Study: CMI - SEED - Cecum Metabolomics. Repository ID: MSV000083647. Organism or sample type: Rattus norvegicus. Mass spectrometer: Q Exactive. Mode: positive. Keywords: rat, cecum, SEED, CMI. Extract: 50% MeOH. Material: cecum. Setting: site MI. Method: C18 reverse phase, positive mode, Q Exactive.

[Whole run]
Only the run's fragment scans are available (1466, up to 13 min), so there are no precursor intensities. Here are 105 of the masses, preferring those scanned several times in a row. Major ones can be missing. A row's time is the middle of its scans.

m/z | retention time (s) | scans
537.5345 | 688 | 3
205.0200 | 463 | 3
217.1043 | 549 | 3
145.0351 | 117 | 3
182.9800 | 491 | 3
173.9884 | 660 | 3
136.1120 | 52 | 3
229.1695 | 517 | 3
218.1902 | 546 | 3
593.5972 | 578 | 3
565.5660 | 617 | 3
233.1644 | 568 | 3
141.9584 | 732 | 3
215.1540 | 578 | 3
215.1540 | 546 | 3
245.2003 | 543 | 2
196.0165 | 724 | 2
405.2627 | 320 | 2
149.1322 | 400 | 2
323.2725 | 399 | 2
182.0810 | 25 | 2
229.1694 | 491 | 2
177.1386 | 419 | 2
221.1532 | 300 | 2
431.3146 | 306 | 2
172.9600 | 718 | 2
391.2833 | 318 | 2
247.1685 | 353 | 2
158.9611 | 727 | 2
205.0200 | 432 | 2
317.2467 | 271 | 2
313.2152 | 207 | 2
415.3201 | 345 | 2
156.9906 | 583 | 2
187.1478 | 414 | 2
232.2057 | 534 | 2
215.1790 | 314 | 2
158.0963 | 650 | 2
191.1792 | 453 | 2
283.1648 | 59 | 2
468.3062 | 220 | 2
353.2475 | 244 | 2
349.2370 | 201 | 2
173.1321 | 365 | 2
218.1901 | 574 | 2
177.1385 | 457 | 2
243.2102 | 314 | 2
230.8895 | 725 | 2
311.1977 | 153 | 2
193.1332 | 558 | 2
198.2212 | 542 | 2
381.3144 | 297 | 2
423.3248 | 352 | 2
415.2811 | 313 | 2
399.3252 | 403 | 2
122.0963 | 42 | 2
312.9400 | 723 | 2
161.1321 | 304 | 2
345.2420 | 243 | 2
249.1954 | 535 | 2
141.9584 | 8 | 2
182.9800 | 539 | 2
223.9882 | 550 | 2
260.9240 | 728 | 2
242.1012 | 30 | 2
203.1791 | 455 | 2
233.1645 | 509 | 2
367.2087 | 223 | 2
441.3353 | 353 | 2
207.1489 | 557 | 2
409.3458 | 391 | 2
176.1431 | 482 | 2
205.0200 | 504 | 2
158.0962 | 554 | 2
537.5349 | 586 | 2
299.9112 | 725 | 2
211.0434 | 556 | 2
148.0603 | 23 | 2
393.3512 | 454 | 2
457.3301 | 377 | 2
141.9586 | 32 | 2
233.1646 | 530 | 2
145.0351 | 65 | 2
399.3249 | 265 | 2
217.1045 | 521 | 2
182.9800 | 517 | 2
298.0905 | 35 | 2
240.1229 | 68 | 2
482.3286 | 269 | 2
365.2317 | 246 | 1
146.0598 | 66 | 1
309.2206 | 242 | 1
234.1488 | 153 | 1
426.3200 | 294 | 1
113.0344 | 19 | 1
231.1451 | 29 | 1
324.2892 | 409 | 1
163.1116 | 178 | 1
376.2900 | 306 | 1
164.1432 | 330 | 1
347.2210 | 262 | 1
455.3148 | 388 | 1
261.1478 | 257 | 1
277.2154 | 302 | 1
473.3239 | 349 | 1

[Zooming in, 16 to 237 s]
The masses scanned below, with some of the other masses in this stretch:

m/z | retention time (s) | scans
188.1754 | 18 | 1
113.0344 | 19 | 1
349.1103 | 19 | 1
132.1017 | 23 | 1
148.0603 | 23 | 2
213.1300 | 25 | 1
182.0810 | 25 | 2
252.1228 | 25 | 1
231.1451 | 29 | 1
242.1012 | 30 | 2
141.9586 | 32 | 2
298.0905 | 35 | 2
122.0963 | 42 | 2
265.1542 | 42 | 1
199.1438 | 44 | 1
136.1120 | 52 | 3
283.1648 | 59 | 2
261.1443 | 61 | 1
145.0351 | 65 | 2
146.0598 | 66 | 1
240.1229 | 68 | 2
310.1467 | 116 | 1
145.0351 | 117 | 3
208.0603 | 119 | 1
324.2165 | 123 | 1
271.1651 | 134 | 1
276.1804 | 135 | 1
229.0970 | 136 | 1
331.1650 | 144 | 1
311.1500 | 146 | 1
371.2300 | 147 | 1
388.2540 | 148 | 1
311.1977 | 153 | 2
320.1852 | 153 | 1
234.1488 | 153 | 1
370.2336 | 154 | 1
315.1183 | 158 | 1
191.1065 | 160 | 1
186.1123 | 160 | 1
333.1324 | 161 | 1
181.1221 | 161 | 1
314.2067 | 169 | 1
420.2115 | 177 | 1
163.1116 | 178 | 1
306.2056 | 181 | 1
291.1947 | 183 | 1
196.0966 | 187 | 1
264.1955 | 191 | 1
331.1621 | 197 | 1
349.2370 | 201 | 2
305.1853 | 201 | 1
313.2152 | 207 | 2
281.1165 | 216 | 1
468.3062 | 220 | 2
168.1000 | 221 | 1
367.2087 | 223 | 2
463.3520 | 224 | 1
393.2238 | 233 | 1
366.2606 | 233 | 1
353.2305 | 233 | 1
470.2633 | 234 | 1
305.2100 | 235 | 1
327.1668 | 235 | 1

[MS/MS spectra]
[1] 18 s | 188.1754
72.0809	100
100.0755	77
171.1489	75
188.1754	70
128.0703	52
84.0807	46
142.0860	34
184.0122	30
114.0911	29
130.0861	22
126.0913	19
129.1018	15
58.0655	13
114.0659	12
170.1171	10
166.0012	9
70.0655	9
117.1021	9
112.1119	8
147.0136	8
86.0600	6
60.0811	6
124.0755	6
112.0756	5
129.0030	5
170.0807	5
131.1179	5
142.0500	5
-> Likely formula C9H21N3O ([M+H]+, ion C9H22N3O+). Class: Carboximidic acids and derivatives.
Possible structures for C9H21N3O [M+H]+ (probability): N1-Acetylspermidine, CC(=O)NCCCNCCCCN (28%); not listed (72%)
Peak formulas, by exact mass: 58.0655: C3H8N+; 60.0811: C3H10N+; 70.0655: C4H8N+; 72.0809: C4H10N+; 84.0807: C5H10N+; 86.0600: C4H8NO+; 100.0755: C5H10NO+ loss of C4H12N2; 112.1119: C7H14N+ loss of C2H8N2O; 114.0911: C6H12NO+ loss of C3H10N2; 117.1021: C5H13N2O+ loss of C4H9N; 129.1018: C6H13N2O+ loss of C3H9N; 131.1179: C6H15N2O+ loss of C3H7N; 171.1489: C9H19N2O+ loss of NH3; 188.1754: precursor

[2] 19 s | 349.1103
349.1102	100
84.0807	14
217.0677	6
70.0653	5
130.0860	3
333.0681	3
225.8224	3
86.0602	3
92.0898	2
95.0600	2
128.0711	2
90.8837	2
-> Neutral losses: C5H8O4 to 217.0677. Small ions: 130.0860 C6H12NO2+, 95.0600 C5H7N2+, 86.0602 C4H8NO+, 84.0807 C5H10N+, 70.0653 C4H8N+. Commonly read as 84.0807 (lysine or pipecolate immonium), 70.0653 (proline immonium), though other structures fit.

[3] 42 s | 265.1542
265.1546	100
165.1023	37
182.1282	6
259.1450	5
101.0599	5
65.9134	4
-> Ion formula C14H21N2O3+; adduct and structure open.
Peak formulas, by exact mass: 101.0599: C5H9O2+; 165.1023: C9H13N2O+; 265.1546: precursor

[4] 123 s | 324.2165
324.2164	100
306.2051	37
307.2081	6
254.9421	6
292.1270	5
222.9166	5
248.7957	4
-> Ion formula C18H30NO4+; adduct and structure open.
Possible structures for C18H29NO4 [M+H]+ (probability): CCC(O)c1ccc(OCC(O)CN2CCCCC2)c(OC)c1 (22%); not listed (78%)
Peak formulas, by exact mass: 306.2051: C18H28NO3+ loss of H2O; 324.2164: precursor

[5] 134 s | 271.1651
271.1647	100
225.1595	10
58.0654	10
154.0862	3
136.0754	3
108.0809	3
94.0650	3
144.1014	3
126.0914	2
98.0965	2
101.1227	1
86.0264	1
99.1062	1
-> Best ion formula, uncertain: C13H23N2O4+.
Peak formulas, by exact mass: 58.0654: C3H8N+; 94.0650: C6H8N+; 98.0965: C6H12N+; 108.0809: C7H10N+; 126.0914: C7H12NO+; 136.0754: C8H10NO+; 144.1014: C7H14NO2+; 154.0862: C8H12NO2+; 225.1595: C12H21N2O2+ loss of CH2O2; 271.1647: precursor

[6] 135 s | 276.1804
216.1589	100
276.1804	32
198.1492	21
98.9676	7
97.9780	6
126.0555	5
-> Ion formula C13H26NO5+; adduct and structure open.
Peak formulas, by exact mass: 126.0555: C6H8NO2+; 198.1492: C11H20NO2+ loss of C2H6O3; 216.1589: C11H22NO3+ loss of C2H4O2; 276.1804: precursor

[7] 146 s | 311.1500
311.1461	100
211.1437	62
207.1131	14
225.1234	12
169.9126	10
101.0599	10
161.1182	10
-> Small ions: 101.0599 C5H9O2+. Candidate ion formulas, none certain: C17H19N4O2+, score 0.11.

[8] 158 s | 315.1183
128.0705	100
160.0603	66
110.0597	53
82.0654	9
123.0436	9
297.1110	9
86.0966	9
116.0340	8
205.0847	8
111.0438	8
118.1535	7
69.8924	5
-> Best ion formula, uncertain: C13H19N2O7+.
Peak formulas, by exact mass: 82.0654: C5H8N+; 86.0966: C5H12N+; 110.0597: C6H8NO+; 111.0438: C6H7O2+; 116.0340: C4H6NO3+; 123.0436: C7H7O2+; 128.0705: C6H10NO2+; 160.0603: C6H10NO4+; 205.0847: C12H13O3+

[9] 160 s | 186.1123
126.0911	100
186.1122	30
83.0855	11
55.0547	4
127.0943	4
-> Ion formula C9H16NO3+; adduct and structure open.
Peak formulas, by exact mass: 55.0547: C4H7+; 83.0855: C6H11+; 126.0911: C7H12NO+ loss of C2H4O2; 186.1122: precursor

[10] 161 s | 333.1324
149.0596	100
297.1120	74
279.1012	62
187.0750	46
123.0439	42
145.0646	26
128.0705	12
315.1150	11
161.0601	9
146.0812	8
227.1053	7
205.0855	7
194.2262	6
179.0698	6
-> Ion formula C18H21O6+; adduct and structure open.
Peak formulas, by exact mass: 123.0439: C7H7O2+; 145.0646: C10H9O+; 149.0596: C9H9O2+; 161.0601: C10H9O2+; 179.0698: C10H11O3+; 187.0750: C12H11O2+; 205.0855: C12H13O3+; 227.1053: C15H15O2+; 279.1012: C18H15O3+ loss of 3 H2O; 297.1120: C18H17O4+ loss of 2 H2O

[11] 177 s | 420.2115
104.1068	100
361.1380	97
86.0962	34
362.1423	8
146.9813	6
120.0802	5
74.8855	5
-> A weak lead: LPC 9:0, C17H36NO7P, [M+Na]+.
Peak formulas, by exact mass: 86.0962: C5H12N+; 104.1068: C5H14NO+; 120.0802: C8H10N+; 146.9813: C2H5NaO4P+; 361.1380: C14H27NaO7P+ loss of C3H9N

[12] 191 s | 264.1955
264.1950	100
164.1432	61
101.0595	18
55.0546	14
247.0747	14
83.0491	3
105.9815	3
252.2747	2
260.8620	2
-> Ion formula C16H26NO2+; adduct and structure open.
Peak formulas, by exact mass: 55.0546: C4H7+; 83.0491: C5H7O+; 101.0595: C5H9O2+; 164.1432: C11H18N+; 264.1950: precursor

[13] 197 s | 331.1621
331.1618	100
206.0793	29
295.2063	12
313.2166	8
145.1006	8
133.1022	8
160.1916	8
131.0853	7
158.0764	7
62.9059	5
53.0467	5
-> Best ion formula, uncertain: C16H24N2NaO4+.

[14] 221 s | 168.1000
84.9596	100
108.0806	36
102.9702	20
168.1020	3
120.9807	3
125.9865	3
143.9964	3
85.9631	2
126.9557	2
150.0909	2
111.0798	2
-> Likely formula C9H13NO2 ([M+H]+, ion C9H14NO2+). Some main peaks are unassigned, so the spectrum may be mixed.

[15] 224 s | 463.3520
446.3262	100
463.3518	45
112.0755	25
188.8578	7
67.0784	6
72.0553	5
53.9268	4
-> Ion formula C27H47N2O4+; adduct and structure open. Class: Steroids and steroid derivatives.
Peak formulas, by exact mass: 112.0755: C6H10NO+; 446.3262: C27H44NO4+ loss of NH3; 463.3518: precursor

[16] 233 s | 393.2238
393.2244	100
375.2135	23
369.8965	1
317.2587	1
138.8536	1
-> Likely formula C20H34O6 ([M+Na]+, ion C20H34NaO6+).
Possible structures for C20H34O6 [M+Na]+ (probability): 6-keto-PGF1a, CCCCCC(O)C=CC1C(O)CC(O)C1CC(=O)CCCCC(=O)O (34%); grayanotoxin III, CC1(O)CC23CC(O)C4(O)C(CC(O)C4(C)C)C(C)(O)C2CCC1C3O (8%); Kalmanol, CC1(O)CC2(O)CC(O)C3(O)C(CC(O)C3(C)C)C(C)(O)C3CCC1C32 (8%); not listed (50%)
Peak formulas, by exact mass: 375.2135: C20H32NaO5+ loss of H2O; 393.2244: precursor

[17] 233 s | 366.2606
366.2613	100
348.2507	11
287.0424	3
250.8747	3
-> Best ion formula, uncertain: C19H37NNaO4+.
Peak formulas, by exact mass: 348.2507: C19H35NNaO3+ loss of H2O; 366.2613: precursor

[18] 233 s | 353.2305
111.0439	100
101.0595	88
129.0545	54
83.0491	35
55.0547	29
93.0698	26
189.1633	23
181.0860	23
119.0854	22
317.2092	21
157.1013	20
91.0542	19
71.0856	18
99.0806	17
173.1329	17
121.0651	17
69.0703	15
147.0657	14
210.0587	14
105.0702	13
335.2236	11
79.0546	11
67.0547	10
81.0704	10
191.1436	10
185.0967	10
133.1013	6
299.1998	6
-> Ion formula C20H33O5+; adduct and structure open.
Peak formulas, by exact mass: 55.0547: C4H7+; 67.0547: C5H7+; 69.0703: C5H9+; 71.0856: C5H11+; 79.0546: C6H7+; 81.0704: C6H9+; 83.0491: C5H7O+; 91.0542: C7H7+; 93.0698: C7H9+; 99.0806: C6H11O+; 101.0595: C5H9O2+; 105.0702: C8H9+; 111.0439: C6H7O2+; 119.0854: C9H11+; 121.0651: C8H9O+; 129.0545: C6H9O3+; 133.1013: C10H13+; 147.0657: C6H11O4+; 157.1013: C12H13+; 173.1329: C13H17+; 181.0860: C10H13O3+; 185.0967: C13H13O+; 189.1633: C14H21+; 191.1436: C13H19O+; 299.1998: C20H27O2+ loss of 3 H2O

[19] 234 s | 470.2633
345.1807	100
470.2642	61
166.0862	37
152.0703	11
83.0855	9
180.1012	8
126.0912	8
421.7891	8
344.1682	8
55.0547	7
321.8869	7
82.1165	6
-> Small ions: 166.0862 C9H12NO2+, 152.0703 C8H10NO2+, 126.0912 C7H12NO+, 83.0855 C6H11+, 55.0547 C4H7+. Candidate ion formulas, none certain: C22H42NNaO6P+, score 0.21.

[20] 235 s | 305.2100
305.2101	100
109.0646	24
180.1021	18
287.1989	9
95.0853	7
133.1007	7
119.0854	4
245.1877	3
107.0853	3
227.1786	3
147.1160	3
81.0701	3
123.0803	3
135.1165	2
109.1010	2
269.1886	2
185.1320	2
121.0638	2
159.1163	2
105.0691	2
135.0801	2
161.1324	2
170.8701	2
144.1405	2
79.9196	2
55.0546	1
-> Likely formula C19H28O3 ([M+H]+, ion C19H29O3+).
Possible structures for C19H28O3 [M+H]+ (probability): CC12CCC(=O)C=C1CCC1C2CCC2(C)C1CCC2(O)O (7%); CC1=CC(=O)CC2C1(C)CCC1CC(CC(=O)O)CCC12C (5%); CC12CCC3C(CCC4=CC(=O)CCC43C)C1C(O)(O)CC2 (3%); not listed (85%)
Peak formulas, by exact mass: 55.0546: C4H7+; 81.0701: C6H9+; 95.0853: C7H11+; 105.0691: C8H9+; 107.0853: C8H11+; 109.0646: C7H9O+; 109.1010: C8H13+; 119.0854: C9H11+; 121.0638: C8H9O+; 123.0803: C8H11O+; 133.1007: C10H13+; 135.0801: C9H11O+; 135.1165: C10H15+; 147.1160: C11H15+; 159.1163: C12H15+; 161.1324: C12H17+; 185.1320: C14H17+; 227.1786: C17H23+ loss of C2H6O3; 305.2101: precursor

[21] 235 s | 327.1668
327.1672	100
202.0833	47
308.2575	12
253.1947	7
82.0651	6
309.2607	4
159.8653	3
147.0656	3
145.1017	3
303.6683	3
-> Best ion formula, uncertain: C17H24N2NaO3+. This scan alone may not settle the call.
Peak formulas, by exact mass: 82.0651: C5H8N+; 145.1017: C11H13+; 202.0833: C10H13NNaO2+; 327.1672: precursor

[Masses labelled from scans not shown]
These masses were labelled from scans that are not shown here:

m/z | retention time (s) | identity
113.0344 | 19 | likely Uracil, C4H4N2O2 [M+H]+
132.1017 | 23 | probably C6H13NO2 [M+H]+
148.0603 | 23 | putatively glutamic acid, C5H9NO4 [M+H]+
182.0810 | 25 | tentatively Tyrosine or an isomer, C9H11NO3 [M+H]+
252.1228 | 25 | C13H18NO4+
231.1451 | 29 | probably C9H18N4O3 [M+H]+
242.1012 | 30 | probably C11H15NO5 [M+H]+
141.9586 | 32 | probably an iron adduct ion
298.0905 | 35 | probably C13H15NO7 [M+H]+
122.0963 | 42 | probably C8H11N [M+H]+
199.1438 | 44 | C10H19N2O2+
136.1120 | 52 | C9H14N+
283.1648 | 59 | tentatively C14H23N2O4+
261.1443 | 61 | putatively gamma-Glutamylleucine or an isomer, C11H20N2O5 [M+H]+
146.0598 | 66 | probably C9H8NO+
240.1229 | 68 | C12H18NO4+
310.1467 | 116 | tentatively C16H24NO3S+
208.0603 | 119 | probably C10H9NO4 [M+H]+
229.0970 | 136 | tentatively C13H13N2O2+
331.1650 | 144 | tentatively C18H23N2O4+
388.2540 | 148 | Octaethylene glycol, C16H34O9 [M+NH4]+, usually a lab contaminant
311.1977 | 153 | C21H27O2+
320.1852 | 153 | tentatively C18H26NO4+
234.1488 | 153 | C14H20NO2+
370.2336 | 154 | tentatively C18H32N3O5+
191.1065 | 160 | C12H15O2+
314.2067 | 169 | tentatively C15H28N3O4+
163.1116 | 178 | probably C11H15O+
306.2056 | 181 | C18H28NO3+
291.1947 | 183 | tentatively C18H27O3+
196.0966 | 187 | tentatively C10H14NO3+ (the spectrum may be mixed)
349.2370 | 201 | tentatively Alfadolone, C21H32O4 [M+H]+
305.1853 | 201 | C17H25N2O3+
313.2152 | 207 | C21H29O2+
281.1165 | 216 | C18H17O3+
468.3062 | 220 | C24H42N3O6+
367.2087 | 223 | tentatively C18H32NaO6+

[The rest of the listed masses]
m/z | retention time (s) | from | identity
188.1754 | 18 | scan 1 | probably C9H21N3O [M+H]+
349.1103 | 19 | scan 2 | unknown
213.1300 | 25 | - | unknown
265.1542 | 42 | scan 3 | C14H21N2O3+
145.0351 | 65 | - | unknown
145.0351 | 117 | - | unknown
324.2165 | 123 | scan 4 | C18H30NO4+
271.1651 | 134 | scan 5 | tentatively C13H23N2O4+
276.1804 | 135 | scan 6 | C13H26NO5+
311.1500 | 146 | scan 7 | unknown
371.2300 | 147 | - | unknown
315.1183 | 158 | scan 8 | tentatively C13H19N2O7+
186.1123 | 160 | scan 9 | C9H16NO3+
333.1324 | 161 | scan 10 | C18H21O6+
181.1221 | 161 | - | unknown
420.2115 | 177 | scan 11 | tentatively LPC 9:0, C17H36NO7P [M+Na]+, often an added standard
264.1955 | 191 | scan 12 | C16H26NO2+
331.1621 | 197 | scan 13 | tentatively C16H24N2NaO4+
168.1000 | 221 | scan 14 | probably C9H13NO2 [M+H]+ (the spectrum may be mixed)
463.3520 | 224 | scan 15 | C27H47N2O4+
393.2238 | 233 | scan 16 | probably C20H34O6 [M+Na]+
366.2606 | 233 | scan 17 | tentatively C19H37NNaO4+
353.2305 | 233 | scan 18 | C20H33O5+
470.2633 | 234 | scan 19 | unknown
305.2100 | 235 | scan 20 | probably C19H28O3 [M+H]+
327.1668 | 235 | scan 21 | tentatively C17H24N2NaO3+